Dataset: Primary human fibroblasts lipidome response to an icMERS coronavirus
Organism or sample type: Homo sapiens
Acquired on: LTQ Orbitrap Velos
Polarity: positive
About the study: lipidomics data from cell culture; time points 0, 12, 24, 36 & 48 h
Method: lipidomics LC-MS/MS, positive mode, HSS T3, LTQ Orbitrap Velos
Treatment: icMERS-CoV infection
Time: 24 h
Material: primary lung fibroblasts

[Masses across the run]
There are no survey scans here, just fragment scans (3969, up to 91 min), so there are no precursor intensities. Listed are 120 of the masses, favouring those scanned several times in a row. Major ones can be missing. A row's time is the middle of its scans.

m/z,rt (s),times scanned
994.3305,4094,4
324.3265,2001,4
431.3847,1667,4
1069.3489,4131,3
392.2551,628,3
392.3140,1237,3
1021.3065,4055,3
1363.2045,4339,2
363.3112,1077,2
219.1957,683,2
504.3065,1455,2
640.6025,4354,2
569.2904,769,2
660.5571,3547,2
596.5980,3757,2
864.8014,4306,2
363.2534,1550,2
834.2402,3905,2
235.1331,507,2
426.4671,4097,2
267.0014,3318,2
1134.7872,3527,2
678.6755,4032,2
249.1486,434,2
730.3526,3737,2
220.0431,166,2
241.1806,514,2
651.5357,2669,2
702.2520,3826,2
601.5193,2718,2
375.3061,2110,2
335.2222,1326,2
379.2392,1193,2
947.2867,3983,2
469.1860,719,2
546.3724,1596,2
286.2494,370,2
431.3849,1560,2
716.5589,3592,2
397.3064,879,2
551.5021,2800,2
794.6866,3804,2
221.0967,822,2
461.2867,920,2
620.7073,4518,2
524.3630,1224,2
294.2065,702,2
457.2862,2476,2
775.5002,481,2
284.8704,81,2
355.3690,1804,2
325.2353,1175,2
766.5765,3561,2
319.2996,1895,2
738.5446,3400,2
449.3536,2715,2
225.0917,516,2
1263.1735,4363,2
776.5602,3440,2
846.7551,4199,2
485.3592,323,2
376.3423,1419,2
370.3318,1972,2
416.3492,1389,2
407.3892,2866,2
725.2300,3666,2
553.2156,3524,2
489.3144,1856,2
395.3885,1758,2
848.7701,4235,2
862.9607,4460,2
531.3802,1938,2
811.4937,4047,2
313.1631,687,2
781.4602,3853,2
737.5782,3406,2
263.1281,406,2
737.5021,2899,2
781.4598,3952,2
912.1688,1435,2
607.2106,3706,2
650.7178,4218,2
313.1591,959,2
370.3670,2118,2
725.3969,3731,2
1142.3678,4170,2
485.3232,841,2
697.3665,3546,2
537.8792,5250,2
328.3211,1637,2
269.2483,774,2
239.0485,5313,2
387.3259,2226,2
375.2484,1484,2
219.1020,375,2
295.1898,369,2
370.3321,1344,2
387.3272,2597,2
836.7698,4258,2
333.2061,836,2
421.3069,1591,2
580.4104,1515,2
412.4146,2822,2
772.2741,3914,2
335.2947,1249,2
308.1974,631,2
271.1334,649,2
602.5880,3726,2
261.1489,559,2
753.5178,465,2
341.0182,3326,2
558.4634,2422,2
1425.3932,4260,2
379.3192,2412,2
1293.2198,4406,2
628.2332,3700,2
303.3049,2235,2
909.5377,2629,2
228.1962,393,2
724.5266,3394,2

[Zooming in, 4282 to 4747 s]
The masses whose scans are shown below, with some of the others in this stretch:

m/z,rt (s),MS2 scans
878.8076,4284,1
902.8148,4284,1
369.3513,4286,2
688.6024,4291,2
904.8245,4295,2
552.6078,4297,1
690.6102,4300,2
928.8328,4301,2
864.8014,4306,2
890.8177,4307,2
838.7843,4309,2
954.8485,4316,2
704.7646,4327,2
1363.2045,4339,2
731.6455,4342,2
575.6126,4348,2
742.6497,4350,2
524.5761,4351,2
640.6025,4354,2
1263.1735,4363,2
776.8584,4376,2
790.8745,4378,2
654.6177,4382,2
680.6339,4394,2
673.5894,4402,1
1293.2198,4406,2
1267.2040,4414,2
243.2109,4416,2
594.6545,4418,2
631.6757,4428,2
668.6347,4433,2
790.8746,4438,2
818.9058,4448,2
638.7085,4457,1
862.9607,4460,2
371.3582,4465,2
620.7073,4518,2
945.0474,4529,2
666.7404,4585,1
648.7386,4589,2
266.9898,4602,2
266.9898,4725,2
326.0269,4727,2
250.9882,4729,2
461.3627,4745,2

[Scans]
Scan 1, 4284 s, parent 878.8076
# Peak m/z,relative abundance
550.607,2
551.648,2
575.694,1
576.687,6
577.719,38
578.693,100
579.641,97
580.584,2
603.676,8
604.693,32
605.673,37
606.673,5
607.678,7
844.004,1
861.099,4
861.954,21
Ion formula probably C55H106NO6+. What was isolated is the M+2 isotope of that ion.

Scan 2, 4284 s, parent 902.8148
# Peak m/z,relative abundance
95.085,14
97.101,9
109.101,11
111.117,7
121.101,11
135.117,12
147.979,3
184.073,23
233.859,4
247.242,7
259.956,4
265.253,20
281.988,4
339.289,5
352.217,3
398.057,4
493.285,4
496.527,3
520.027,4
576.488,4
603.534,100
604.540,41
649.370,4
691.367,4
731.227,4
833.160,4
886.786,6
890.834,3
triacylglycerol; TG 54:3; C57H104O6; [M+NH4]+. Only the total of carbons and double bonds is known.
Peak formulas, by exact mass: 95.085 C7H11+ | 97.101 C7H13+ | 109.101 C8H13+ | 111.117 C8H15+ | 121.101 C9H13+ | 135.117 C10H15+ | 247.242 C18H31+ | 265.253 C18H33O+ | 339.289 C21H39O3+ | 603.534 C39H71O4+ | 886.786 C56H104NO6+

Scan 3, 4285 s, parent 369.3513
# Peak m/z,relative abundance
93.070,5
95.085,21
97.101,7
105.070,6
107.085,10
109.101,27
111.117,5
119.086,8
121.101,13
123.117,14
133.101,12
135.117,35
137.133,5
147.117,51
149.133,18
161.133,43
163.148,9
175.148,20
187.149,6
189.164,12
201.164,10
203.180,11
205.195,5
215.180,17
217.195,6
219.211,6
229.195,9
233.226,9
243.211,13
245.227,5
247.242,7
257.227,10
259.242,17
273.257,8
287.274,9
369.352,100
Composition C27H45+; not identified further. Estimated probability 1.00. Likely class: Steroids and steroid derivatives.
Peak formulas, by exact mass: 93.070 C7H9+ | 95.085 C7H11+ | 97.101 C7H13+ | 105.070 C8H9+ | 107.085 C8H11+ | 109.101 C8H13+ | 111.117 C8H15+ | 119.086 C9H11+ | 121.101 C9H13+ | 123.117 C9H15+ | 133.101 C10H13+ | 135.117 C10H15+ | 137.133 C10H17+ | 147.117 C11H15+ | 149.133 C11H17+ | 161.133 C12H17+ | 163.148 C12H19+ | 175.148 C13H19+ | 187.149 C14H19+ | 189.164 C14H21+ | 201.164 C15H21+ | 203.180 C15H23+ | 205.195 C15H25+ | 215.180 C16H23+ | 217.195 C16H25+ | 219.211 C16H27+ | 229.195 C17H25+ | 233.226 C17H29+ | 243.211 C18H27+ | 245.227 C18H29+ | 247.242 C18H31+ | 257.227 C19H29+ | 259.242 C19H31+ | 273.257 C20H33+ | 287.274 C21H35+ | 369.352 C27H45+ (precursor)

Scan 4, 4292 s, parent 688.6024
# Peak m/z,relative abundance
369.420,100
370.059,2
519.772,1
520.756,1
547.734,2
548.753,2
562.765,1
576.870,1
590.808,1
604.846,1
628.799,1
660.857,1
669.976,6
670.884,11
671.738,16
Likely inorganic or metal-containing ion. Estimated probability 0.65.

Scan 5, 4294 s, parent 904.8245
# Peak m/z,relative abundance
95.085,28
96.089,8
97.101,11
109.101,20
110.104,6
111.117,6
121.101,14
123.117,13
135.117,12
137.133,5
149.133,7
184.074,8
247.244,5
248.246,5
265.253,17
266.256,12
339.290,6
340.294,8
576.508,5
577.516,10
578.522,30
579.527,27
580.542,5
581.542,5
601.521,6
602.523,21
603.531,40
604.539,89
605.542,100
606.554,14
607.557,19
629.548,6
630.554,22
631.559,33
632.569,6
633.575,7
Composition C57H108NO6+; not identified further. What was isolated is the M+2 isotope of that ion.

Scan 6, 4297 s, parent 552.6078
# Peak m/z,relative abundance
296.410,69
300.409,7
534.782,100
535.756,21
Ion formula probably C37H78NO+. This scan alone may not settle the call.

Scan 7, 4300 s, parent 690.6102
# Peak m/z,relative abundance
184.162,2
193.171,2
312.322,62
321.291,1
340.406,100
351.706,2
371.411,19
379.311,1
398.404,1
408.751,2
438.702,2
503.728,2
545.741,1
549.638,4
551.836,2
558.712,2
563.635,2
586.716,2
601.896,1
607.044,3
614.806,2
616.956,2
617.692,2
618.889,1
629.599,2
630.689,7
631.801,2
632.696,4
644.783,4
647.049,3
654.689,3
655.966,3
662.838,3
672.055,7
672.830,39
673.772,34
Ion formula probably C47H78NO2+. What was isolated is the M+2 isotope of that ion.

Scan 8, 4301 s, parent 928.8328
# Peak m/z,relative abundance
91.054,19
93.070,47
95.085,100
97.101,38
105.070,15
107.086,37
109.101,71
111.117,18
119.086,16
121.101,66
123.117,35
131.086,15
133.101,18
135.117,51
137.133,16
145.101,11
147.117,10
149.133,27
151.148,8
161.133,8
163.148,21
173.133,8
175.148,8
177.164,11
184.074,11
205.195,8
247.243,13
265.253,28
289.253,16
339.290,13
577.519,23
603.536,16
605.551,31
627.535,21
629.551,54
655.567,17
triacylglycerol; TG 56:4; C59H106O6; [M+NH4]+.
Peak formulas, by exact mass: 91.054 C7H7+ | 93.070 C7H9+ | 95.085 C7H11+ | 97.101 C7H13+ | 105.070 C8H9+ | 107.086 C8H11+ | 109.101 C8H13+ | 111.117 C8H15+ | 119.086 C9H11+ | 121.101 C9H13+ | 123.117 C9H15+ | 131.086 C10H11+ | 133.101 C10H13+ | 135.117 C10H15+ | 137.133 C10H17+ | 145.101 C11H13+ | 147.117 C11H15+ | 149.133 C11H17+ | 151.148 C11H19+ | 161.133 C12H17+ | 163.148 C12H19+ | 173.133 C13H17+ | 175.148 C13H19+ | 177.164 C13H21+ | 205.195 C15H25+ | 247.243 C18H31+ | 265.253 C18H33O+ | 289.253 C20H33O+ | 339.290 C21H39O3+ | 577.519 C37H69O4+ | 603.536 C39H71O4+ | 605.551 C39H73O4+ | 627.535 C41H71O4+ | 629.551 C41H73O4+ | 655.567 C43H75O4+

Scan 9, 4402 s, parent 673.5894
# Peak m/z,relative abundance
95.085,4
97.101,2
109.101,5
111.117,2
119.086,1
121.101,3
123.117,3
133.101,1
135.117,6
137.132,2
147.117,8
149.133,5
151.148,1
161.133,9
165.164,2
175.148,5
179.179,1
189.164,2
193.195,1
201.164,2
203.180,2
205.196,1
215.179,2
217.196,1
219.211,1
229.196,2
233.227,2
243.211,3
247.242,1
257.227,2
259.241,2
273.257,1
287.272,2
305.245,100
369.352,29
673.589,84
Ion C45H78NaO2+, likely [M+Na]+ of C45H78O2; structure open. Estimated probability 0.97. Likely class: Steroids and steroid derivatives.
Peak formulas, by exact mass: 109.101 C8H13+ | 135.117 C10H15+ | 147.117 C11H15+ | 149.133 C11H17+ | 161.133 C12H17+ | 175.148 C13H19+ | 305.245 C18H34NaO2+ | 369.352 C27H45+ | 673.589 C45H78NaO2+ (precursor)

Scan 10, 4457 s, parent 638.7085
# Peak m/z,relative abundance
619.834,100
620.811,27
Likely inorganic or metal-containing ion. This scan alone may not settle the call. Estimated probability 0.63.

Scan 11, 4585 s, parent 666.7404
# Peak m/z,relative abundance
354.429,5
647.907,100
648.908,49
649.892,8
Likely inorganic or metal-containing ion. Estimated probability 0.65.

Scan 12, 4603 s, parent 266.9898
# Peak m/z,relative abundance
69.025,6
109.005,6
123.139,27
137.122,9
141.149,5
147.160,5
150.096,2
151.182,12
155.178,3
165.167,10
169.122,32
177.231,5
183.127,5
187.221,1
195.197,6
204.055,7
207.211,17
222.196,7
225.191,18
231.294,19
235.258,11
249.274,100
Likely inorganic or metal-containing ion. This scan alone may not settle the call. Estimated probability 0.78.

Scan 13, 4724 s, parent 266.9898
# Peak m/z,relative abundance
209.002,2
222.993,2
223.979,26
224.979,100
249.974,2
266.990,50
Likely inorganic or metal-containing ion. Estimated probability 0.80.

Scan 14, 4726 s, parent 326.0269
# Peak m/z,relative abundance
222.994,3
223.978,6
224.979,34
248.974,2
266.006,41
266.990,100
Neutral losses: C2H4O2 to 266.006. Tentative formulas, best first: C12H12N3O4S2+, score 0.76. The first would be C12H11N3O4S2 as [M+H]+. If C12H12N3O4S2+: assigned ions: 266.990 C10H7N2O3S2+, 266.006 C10H8N3O2S2+, 224.979 C8H5N2O2S2+, 223.978 C4H6N3O4S2+.

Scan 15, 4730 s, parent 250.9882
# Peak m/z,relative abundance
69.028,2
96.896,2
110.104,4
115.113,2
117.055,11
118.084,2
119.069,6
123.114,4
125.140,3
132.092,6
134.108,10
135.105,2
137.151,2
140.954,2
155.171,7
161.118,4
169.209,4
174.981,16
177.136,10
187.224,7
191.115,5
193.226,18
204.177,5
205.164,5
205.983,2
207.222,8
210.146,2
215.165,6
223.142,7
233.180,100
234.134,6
Likely inorganic or metal-containing ion. This scan alone may not settle the call. Estimated probability 0.78.

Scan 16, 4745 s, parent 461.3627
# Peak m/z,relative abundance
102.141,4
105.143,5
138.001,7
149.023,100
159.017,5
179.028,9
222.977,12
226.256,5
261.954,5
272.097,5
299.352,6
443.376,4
Ion formula probably C29H49O4+. This spectrum alone may not be enough to confirm it. Estimated probability 0.70.
Peak formulas, by exact mass: 149.023 C8H5O3+
Structure candidates for C29H48O4 [M+H]+, most likely first: 1-O-decyl 2-O-undecyl benzene-1,2-dicarboxylate, CCCCCCCCCCCOC(=O)c1ccccc1C(=O)OCCCCCCCCCC: 0.10 | 2-henicosoxycarbonylbenzoic acid, CCCCCCCCCCCCCCCCCCCCCOC(=O)c1ccccc1C(=O)O: 0.03 | not listed: 0.87

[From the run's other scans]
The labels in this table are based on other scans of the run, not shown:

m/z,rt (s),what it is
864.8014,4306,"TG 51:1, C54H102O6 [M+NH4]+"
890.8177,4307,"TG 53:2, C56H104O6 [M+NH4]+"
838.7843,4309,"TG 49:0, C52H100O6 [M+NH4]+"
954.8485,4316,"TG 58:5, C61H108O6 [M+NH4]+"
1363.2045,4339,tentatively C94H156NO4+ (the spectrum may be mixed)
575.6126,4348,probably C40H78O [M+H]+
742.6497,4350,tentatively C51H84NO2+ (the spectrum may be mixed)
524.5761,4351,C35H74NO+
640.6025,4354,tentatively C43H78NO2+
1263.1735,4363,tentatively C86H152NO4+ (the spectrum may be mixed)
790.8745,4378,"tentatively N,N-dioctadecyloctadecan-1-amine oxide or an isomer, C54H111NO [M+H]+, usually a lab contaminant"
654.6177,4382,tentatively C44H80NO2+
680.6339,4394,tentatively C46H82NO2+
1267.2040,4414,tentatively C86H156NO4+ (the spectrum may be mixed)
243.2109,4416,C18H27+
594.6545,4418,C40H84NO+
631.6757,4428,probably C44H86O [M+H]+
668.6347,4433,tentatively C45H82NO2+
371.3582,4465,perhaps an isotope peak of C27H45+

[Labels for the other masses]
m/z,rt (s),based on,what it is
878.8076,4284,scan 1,perhaps an isotope peak of C55H106NO6+
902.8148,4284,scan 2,"TG 54:3, C57H104O6 [M+NH4]+"
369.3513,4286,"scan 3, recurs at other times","C27H45+ (perhaps background, or a peak's tail)"
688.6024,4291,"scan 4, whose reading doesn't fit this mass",unknown
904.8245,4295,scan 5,perhaps an isotope peak of C57H108NO6+
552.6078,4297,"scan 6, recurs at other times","tentatively C37H78NO+ (perhaps background, or a peak's tail)"
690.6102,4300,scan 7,perhaps an isotope peak of C47H78NO2+
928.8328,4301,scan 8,"TG 56:4, C59H106O6 [M+NH4]+"
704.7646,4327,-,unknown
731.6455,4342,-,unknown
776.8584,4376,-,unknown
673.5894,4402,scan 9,probably C45H78O2 [M+Na]+
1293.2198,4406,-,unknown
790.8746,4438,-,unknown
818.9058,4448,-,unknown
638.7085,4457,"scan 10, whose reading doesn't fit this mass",unknown
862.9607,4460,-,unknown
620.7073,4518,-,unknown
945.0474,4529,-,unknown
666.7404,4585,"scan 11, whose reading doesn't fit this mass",unknown
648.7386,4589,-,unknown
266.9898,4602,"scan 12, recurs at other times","probably an inorganic or metal-containing ion (perhaps background, or a peak's tail)"
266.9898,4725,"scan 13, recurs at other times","probably an inorganic or metal-containing ion (perhaps background, or a peak's tail)"
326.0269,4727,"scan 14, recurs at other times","unknown (perhaps background, or a peak's tail)"
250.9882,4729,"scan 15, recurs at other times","probably an inorganic or metal-containing ion (perhaps background, or a peak's tail)"
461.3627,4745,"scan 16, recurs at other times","tentatively C29H49O4+ (perhaps background, or a peak's tail)"